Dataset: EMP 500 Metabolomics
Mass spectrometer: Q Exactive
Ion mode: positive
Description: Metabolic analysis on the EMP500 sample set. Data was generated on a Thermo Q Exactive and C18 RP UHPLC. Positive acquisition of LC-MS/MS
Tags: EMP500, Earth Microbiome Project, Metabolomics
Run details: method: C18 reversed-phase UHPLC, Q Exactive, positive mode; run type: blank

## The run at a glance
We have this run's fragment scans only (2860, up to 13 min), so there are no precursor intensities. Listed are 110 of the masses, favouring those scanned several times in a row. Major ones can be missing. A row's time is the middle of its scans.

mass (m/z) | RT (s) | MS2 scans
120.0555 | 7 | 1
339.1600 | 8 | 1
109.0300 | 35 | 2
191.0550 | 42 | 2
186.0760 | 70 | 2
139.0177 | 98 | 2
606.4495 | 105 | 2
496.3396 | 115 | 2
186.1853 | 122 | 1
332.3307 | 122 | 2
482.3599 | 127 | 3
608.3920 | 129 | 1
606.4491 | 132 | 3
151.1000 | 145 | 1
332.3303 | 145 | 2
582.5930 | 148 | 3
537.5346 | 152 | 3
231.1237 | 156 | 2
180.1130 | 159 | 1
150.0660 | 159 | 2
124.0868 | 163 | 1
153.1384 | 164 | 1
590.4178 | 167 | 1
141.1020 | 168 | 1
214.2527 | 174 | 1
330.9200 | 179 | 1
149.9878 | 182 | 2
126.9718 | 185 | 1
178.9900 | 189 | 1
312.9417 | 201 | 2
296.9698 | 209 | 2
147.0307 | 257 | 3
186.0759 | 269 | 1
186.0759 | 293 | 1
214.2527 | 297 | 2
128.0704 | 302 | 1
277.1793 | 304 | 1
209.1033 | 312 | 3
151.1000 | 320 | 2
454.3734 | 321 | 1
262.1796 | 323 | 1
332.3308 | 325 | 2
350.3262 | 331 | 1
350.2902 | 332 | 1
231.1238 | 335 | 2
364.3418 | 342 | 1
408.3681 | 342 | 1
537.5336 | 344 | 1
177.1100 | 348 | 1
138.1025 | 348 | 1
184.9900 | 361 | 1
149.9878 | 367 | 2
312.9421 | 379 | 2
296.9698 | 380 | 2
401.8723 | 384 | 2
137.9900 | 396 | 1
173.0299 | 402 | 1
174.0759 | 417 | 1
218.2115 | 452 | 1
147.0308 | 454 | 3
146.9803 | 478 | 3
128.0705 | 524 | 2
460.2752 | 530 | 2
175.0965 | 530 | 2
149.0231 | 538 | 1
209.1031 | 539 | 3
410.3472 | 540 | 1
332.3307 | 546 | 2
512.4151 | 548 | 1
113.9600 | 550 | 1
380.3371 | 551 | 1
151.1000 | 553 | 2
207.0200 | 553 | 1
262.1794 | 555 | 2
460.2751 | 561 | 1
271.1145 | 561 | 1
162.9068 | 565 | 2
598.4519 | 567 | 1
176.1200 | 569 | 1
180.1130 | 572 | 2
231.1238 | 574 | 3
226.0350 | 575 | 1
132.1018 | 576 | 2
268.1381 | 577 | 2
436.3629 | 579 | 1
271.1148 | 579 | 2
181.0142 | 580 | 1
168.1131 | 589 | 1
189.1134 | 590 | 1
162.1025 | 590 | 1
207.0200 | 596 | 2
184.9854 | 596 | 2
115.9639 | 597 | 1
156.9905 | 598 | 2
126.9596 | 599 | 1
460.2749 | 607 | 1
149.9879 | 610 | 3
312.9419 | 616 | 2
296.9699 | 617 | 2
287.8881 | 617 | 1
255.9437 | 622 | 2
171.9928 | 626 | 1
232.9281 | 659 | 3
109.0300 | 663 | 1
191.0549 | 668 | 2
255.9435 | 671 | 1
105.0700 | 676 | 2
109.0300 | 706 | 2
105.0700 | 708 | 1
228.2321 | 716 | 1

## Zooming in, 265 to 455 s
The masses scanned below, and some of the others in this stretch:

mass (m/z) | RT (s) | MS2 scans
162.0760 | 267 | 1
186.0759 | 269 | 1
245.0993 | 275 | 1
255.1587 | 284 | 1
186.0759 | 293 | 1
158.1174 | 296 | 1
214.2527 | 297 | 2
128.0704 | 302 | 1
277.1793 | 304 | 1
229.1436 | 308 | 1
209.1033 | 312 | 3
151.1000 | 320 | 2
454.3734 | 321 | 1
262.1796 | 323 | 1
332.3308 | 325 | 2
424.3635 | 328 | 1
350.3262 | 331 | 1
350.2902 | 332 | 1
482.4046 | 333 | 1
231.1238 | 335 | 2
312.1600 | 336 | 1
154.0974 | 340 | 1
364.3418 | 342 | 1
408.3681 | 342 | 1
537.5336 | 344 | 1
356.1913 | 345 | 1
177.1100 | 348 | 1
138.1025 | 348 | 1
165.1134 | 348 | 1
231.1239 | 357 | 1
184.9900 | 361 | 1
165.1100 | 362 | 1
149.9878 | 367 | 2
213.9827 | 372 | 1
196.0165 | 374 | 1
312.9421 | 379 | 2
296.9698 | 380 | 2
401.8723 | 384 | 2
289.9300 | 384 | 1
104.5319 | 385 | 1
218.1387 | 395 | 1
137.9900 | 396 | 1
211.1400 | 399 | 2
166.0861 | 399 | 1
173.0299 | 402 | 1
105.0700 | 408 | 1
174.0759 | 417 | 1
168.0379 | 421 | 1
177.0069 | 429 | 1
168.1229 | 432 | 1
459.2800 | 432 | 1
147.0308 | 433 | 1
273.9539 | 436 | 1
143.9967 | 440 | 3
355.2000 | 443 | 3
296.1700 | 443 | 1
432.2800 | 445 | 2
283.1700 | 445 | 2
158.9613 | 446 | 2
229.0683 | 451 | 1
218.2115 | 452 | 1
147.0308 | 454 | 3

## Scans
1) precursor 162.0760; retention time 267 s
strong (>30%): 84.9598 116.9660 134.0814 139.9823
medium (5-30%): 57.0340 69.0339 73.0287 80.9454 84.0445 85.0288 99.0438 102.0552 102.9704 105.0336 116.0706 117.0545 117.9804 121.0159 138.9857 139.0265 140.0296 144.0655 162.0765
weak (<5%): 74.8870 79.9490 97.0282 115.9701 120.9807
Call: Ion formula probably C6H12NO4+. This ion alone may not settle the call. Much of the strong signal is not assigned to this ion.

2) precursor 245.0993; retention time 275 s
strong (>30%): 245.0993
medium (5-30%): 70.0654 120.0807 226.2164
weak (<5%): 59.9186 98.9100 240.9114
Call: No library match. Formula: undetermined. Fragments with one fitting formula: 120.0807 C8H10N+, 70.0654 C4H8N+. Commonly read as 120.0807 (phenylalanine immonium), 70.0654 (proline immonium), though other structures fit.

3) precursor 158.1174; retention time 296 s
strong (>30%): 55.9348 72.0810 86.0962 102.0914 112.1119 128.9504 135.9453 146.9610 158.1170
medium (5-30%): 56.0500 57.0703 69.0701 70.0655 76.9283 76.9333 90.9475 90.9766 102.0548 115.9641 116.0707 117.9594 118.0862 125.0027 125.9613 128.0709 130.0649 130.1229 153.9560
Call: Peaks explained: 112.1119 C7H14N+, 102.0914 C5H12NO+, 86.0962 C5H12N+, 72.0810 C4H10N+, 70.0655 C4H8N+, 56.0500 C3H6N+. Ion C8H16NO2+, likely [M+H]+ of C8H15NO2; structure open.

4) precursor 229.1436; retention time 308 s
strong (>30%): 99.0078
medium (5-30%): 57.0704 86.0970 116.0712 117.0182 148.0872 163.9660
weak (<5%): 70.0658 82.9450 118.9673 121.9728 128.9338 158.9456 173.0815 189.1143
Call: Ion C12H21O4+, likely [M+H]+ of C12H20O4; structure open. This scan alone may not settle the call.
Structure candidates for C12H20O4 [M+H]+, most likely first:
bis(2-methylpropyl) (E)-but-2-enedioate, CC(C)COC(=O)C=CC(=O)OCC(C)C: 7%
Dibutyl maleate, CCCCOC(=O)C=CC(=O)OCCCC: 5%
something else: 88%

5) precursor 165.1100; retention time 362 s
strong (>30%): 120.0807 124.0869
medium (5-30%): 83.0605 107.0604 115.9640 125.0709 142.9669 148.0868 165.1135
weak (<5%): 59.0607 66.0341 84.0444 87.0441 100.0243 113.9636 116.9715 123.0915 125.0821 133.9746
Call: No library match. Formula: undetermined. Fragments with one fitting formula: 83.0605 C4H7N2+.

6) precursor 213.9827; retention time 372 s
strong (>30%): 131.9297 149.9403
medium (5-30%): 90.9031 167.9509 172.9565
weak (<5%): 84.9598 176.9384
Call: Likely inorganic or metal-containing ion.

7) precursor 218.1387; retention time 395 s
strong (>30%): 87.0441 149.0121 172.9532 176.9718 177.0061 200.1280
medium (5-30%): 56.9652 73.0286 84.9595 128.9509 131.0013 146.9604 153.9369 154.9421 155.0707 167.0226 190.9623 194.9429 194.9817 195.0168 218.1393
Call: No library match. Formula: undetermined. Losses from the precursor: H2O to 200.1280. Fragments with one fitting formula: 87.0441 C4H7O2+, 73.0286 C3H5O2+.

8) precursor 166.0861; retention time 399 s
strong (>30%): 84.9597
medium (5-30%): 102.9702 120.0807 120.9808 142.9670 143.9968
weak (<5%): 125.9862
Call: Composition C9H12NO2+; not identified further. Much of the strong signal is not assigned to this ion.

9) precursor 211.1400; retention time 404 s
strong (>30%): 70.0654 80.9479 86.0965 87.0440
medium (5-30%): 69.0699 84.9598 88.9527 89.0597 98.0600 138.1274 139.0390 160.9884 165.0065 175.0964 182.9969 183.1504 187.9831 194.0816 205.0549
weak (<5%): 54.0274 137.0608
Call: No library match. Formula: undetermined. Fragments with one fitting formula: 138.1274 C9H16N+, 89.0597 C4H9O2+, 87.0440 C4H7O2+, 86.0965 C5H12N+, 70.0654 C4H8N+. Commonly read as 89.0597 (polyethylene glycol unit), 86.0965 (leucine or isoleucine immonium), 70.0654 (proline immonium), though other structures fit.

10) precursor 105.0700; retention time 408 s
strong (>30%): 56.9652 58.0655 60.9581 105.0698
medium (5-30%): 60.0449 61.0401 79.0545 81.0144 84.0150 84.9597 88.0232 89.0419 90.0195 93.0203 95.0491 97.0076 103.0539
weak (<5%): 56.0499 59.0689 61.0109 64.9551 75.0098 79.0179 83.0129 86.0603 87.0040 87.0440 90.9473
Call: Ion formula probably C8H9+. Possibly formed in the source. Much of the strong signal is not assigned to this ion.

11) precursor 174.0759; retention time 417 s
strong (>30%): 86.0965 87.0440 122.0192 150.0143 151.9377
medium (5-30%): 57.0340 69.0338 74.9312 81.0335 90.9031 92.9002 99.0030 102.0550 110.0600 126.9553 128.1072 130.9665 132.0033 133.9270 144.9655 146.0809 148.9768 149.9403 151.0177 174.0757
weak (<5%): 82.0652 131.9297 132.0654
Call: Ion formula probably C7H12NO4+. This spectrum alone may not be enough to confirm it. Much of the strong signal is not assigned to this ion.

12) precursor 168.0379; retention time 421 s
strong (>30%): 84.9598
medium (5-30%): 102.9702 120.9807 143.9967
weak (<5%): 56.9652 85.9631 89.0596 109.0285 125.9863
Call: Likely inorganic or metal-containing ion.

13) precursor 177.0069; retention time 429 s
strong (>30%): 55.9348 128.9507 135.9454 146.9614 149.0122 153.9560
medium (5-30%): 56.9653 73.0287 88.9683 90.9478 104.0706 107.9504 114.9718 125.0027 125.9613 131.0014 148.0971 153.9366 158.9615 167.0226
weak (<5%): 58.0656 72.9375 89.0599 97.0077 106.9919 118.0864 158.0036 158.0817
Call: Reads as iron adduct ion (FeC2H9N4O2+).

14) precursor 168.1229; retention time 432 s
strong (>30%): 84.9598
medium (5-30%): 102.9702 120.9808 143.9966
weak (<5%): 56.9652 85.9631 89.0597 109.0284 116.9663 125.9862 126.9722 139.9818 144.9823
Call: Ion C6H18NO4+, likely [M+NH4]+ of C6H14O4; structure open. Much of the strong signal is not assigned to this ion.

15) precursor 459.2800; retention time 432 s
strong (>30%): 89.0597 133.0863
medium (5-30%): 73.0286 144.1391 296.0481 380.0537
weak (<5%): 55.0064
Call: Likely decaethylene glycol, OCCOCCOCCOCCOCCOCCOCCOCCOCCOCCO (C20H42O11, [M+H]+). Class: Organooxygen compounds.
Structure candidates for C20H42O11 [M+H]+, most likely first:
decaethylene glycol, OCCOCCOCCOCCOCCOCCOCCOCCOCCOCCO: 90%
something else: 10%

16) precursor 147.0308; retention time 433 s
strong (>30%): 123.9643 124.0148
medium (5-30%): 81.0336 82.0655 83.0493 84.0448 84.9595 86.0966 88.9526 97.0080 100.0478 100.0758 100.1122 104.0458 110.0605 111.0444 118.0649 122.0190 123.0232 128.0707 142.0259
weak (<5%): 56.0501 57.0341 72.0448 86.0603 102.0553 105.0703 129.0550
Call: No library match. Formula: undetermined. Fragments with one fitting formula: 84.0448 C4H6NO+, 83.0493 C5H7O+, 82.0655 C5H8N+, 81.0336 C5H5O+.

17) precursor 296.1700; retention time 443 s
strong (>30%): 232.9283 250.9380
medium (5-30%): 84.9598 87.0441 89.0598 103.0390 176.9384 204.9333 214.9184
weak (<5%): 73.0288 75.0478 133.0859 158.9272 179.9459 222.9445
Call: Ion formula probably C12H26NO7+. Much of the strong signal is not assigned to this ion.

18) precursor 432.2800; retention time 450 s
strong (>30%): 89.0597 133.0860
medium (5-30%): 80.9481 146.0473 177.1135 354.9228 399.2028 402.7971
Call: Likely Nonaethylene glycol, OCCOCCOCCOCCOCCOCCOCCOCCOCCO (C18H38O10, [M+NH4]+).
Structure candidates for C18H38O10 [M+NH4]+, most likely first:
Nonaethylene glycol, OCCOCCOCCOCCOCCOCCOCCOCCOCCO: 85%
something else: 15%

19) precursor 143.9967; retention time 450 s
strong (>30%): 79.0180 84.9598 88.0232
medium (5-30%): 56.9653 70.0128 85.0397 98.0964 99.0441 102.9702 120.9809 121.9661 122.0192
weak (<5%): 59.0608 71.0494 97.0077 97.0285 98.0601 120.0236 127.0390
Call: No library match. Formula: undetermined. Fragments with one fitting formula: 79.0180 C5H3O+.

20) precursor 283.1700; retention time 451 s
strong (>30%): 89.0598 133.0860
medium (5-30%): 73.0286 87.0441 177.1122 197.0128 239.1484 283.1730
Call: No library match. Formula: undetermined. Fragments with one fitting formula: 133.0860 C6H13O3+, 89.0598 C4H9O2+, 87.0441 C4H7O2+, 73.0286 C3H5O2+. Commonly read as 133.0860 (polyethylene glycol unit), 89.0598 (polyethylene glycol unit), though other structures fit.

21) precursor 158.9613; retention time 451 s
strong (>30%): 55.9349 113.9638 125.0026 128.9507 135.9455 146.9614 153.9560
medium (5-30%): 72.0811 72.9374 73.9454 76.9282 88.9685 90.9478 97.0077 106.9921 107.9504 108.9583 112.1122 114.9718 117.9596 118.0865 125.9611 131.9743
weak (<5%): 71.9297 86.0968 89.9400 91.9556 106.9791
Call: Likely salt cluster ion.

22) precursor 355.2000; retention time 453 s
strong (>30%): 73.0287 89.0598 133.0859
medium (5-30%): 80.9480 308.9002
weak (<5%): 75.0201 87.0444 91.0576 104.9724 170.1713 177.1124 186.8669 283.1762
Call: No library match. Formula candidates: C17H33NaO4P+, score 0.27. Fragments with one fitting formula: 133.0859 C6H13O3+, 89.0598 C4H9O2+, 73.0287 C3H5O2+. Commonly read as 133.0859 (polyethylene glycol unit), 89.0598 (polyethylene glycol unit), though other structures fit.

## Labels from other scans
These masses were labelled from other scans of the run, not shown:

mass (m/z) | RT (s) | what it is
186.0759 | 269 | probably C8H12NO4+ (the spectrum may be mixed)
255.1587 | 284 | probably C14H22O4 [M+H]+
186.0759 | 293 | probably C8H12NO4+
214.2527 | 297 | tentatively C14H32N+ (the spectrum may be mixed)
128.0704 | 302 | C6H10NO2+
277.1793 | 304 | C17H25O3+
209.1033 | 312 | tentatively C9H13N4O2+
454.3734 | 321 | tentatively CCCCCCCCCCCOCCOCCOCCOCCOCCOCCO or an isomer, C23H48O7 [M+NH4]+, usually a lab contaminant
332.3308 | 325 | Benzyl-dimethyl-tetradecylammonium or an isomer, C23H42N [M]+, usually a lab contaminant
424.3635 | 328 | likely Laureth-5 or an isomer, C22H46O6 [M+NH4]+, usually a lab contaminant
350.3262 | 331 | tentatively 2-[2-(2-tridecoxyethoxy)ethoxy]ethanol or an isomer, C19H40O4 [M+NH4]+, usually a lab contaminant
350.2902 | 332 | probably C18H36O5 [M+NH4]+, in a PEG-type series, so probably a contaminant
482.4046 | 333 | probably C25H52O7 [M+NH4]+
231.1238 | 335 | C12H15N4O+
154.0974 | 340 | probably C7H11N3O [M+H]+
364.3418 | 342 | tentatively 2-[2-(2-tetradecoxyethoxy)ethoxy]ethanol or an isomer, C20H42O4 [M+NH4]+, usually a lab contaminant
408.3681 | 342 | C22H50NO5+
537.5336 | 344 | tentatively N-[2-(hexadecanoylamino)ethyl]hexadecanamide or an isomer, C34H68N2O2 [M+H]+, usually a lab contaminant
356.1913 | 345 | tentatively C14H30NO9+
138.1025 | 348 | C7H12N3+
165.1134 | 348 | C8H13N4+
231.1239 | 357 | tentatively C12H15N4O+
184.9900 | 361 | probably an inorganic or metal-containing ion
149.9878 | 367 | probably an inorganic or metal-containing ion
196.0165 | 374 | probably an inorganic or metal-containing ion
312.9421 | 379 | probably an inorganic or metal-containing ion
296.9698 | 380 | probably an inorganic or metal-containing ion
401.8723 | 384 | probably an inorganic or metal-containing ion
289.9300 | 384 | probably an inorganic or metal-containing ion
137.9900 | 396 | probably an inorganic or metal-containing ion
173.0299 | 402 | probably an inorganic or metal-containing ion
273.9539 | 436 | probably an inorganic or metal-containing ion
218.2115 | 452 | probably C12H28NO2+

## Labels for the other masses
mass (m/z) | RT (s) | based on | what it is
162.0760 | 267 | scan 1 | tentatively C6H12NO4+ (the spectrum may be mixed)
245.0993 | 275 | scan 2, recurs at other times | not assigned (perhaps background, or a peak's tail)
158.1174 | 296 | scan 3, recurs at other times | probably C8H15NO2 [M+H]+ (perhaps background, or a peak's tail)
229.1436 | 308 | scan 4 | probably C12H20O4 [M+H]+
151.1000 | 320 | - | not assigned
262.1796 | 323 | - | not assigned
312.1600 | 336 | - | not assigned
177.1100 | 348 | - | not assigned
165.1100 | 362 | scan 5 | not assigned
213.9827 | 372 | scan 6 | probably an inorganic or metal-containing ion
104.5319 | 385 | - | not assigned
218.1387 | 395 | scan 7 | not assigned
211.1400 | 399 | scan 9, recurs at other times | not assigned (perhaps background, or a peak's tail)
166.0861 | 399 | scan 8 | probably C9H12NO2+ (the spectrum may be mixed)
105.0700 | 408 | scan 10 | tentatively C8H9+ (the spectrum may be mixed)
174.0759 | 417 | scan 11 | tentatively C7H12NO4+ (the spectrum may be mixed)
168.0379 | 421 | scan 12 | probably an inorganic or metal-containing ion
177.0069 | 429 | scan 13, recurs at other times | probably an iron adduct ion (perhaps background, or a peak's tail)
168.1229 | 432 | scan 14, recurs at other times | probably C6H14O4 [M+NH4]+ (the spectrum may be mixed) (perhaps background, or a peak's tail)
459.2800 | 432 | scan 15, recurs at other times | likely decaethylene glycol, C20H42O11 [M+H]+, usually a lab contaminant (perhaps background, or a peak's tail)
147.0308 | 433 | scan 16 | not assigned
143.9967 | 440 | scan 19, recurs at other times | not assigned (perhaps background, or a peak's tail)
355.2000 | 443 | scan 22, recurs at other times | not assigned (perhaps background, or a peak's tail)
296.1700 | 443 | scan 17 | tentatively C12H26NO7+ (the spectrum may be mixed)
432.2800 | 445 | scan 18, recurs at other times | likely Nonaethylene glycol, C18H38O10 [M+NH4]+, usually a lab contaminant (perhaps background, or a peak's tail)
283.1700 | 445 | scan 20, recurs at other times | not assigned (perhaps background, or a peak's tail)
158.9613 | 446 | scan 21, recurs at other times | probably a salt cluster ion (perhaps background, or a peak's tail)
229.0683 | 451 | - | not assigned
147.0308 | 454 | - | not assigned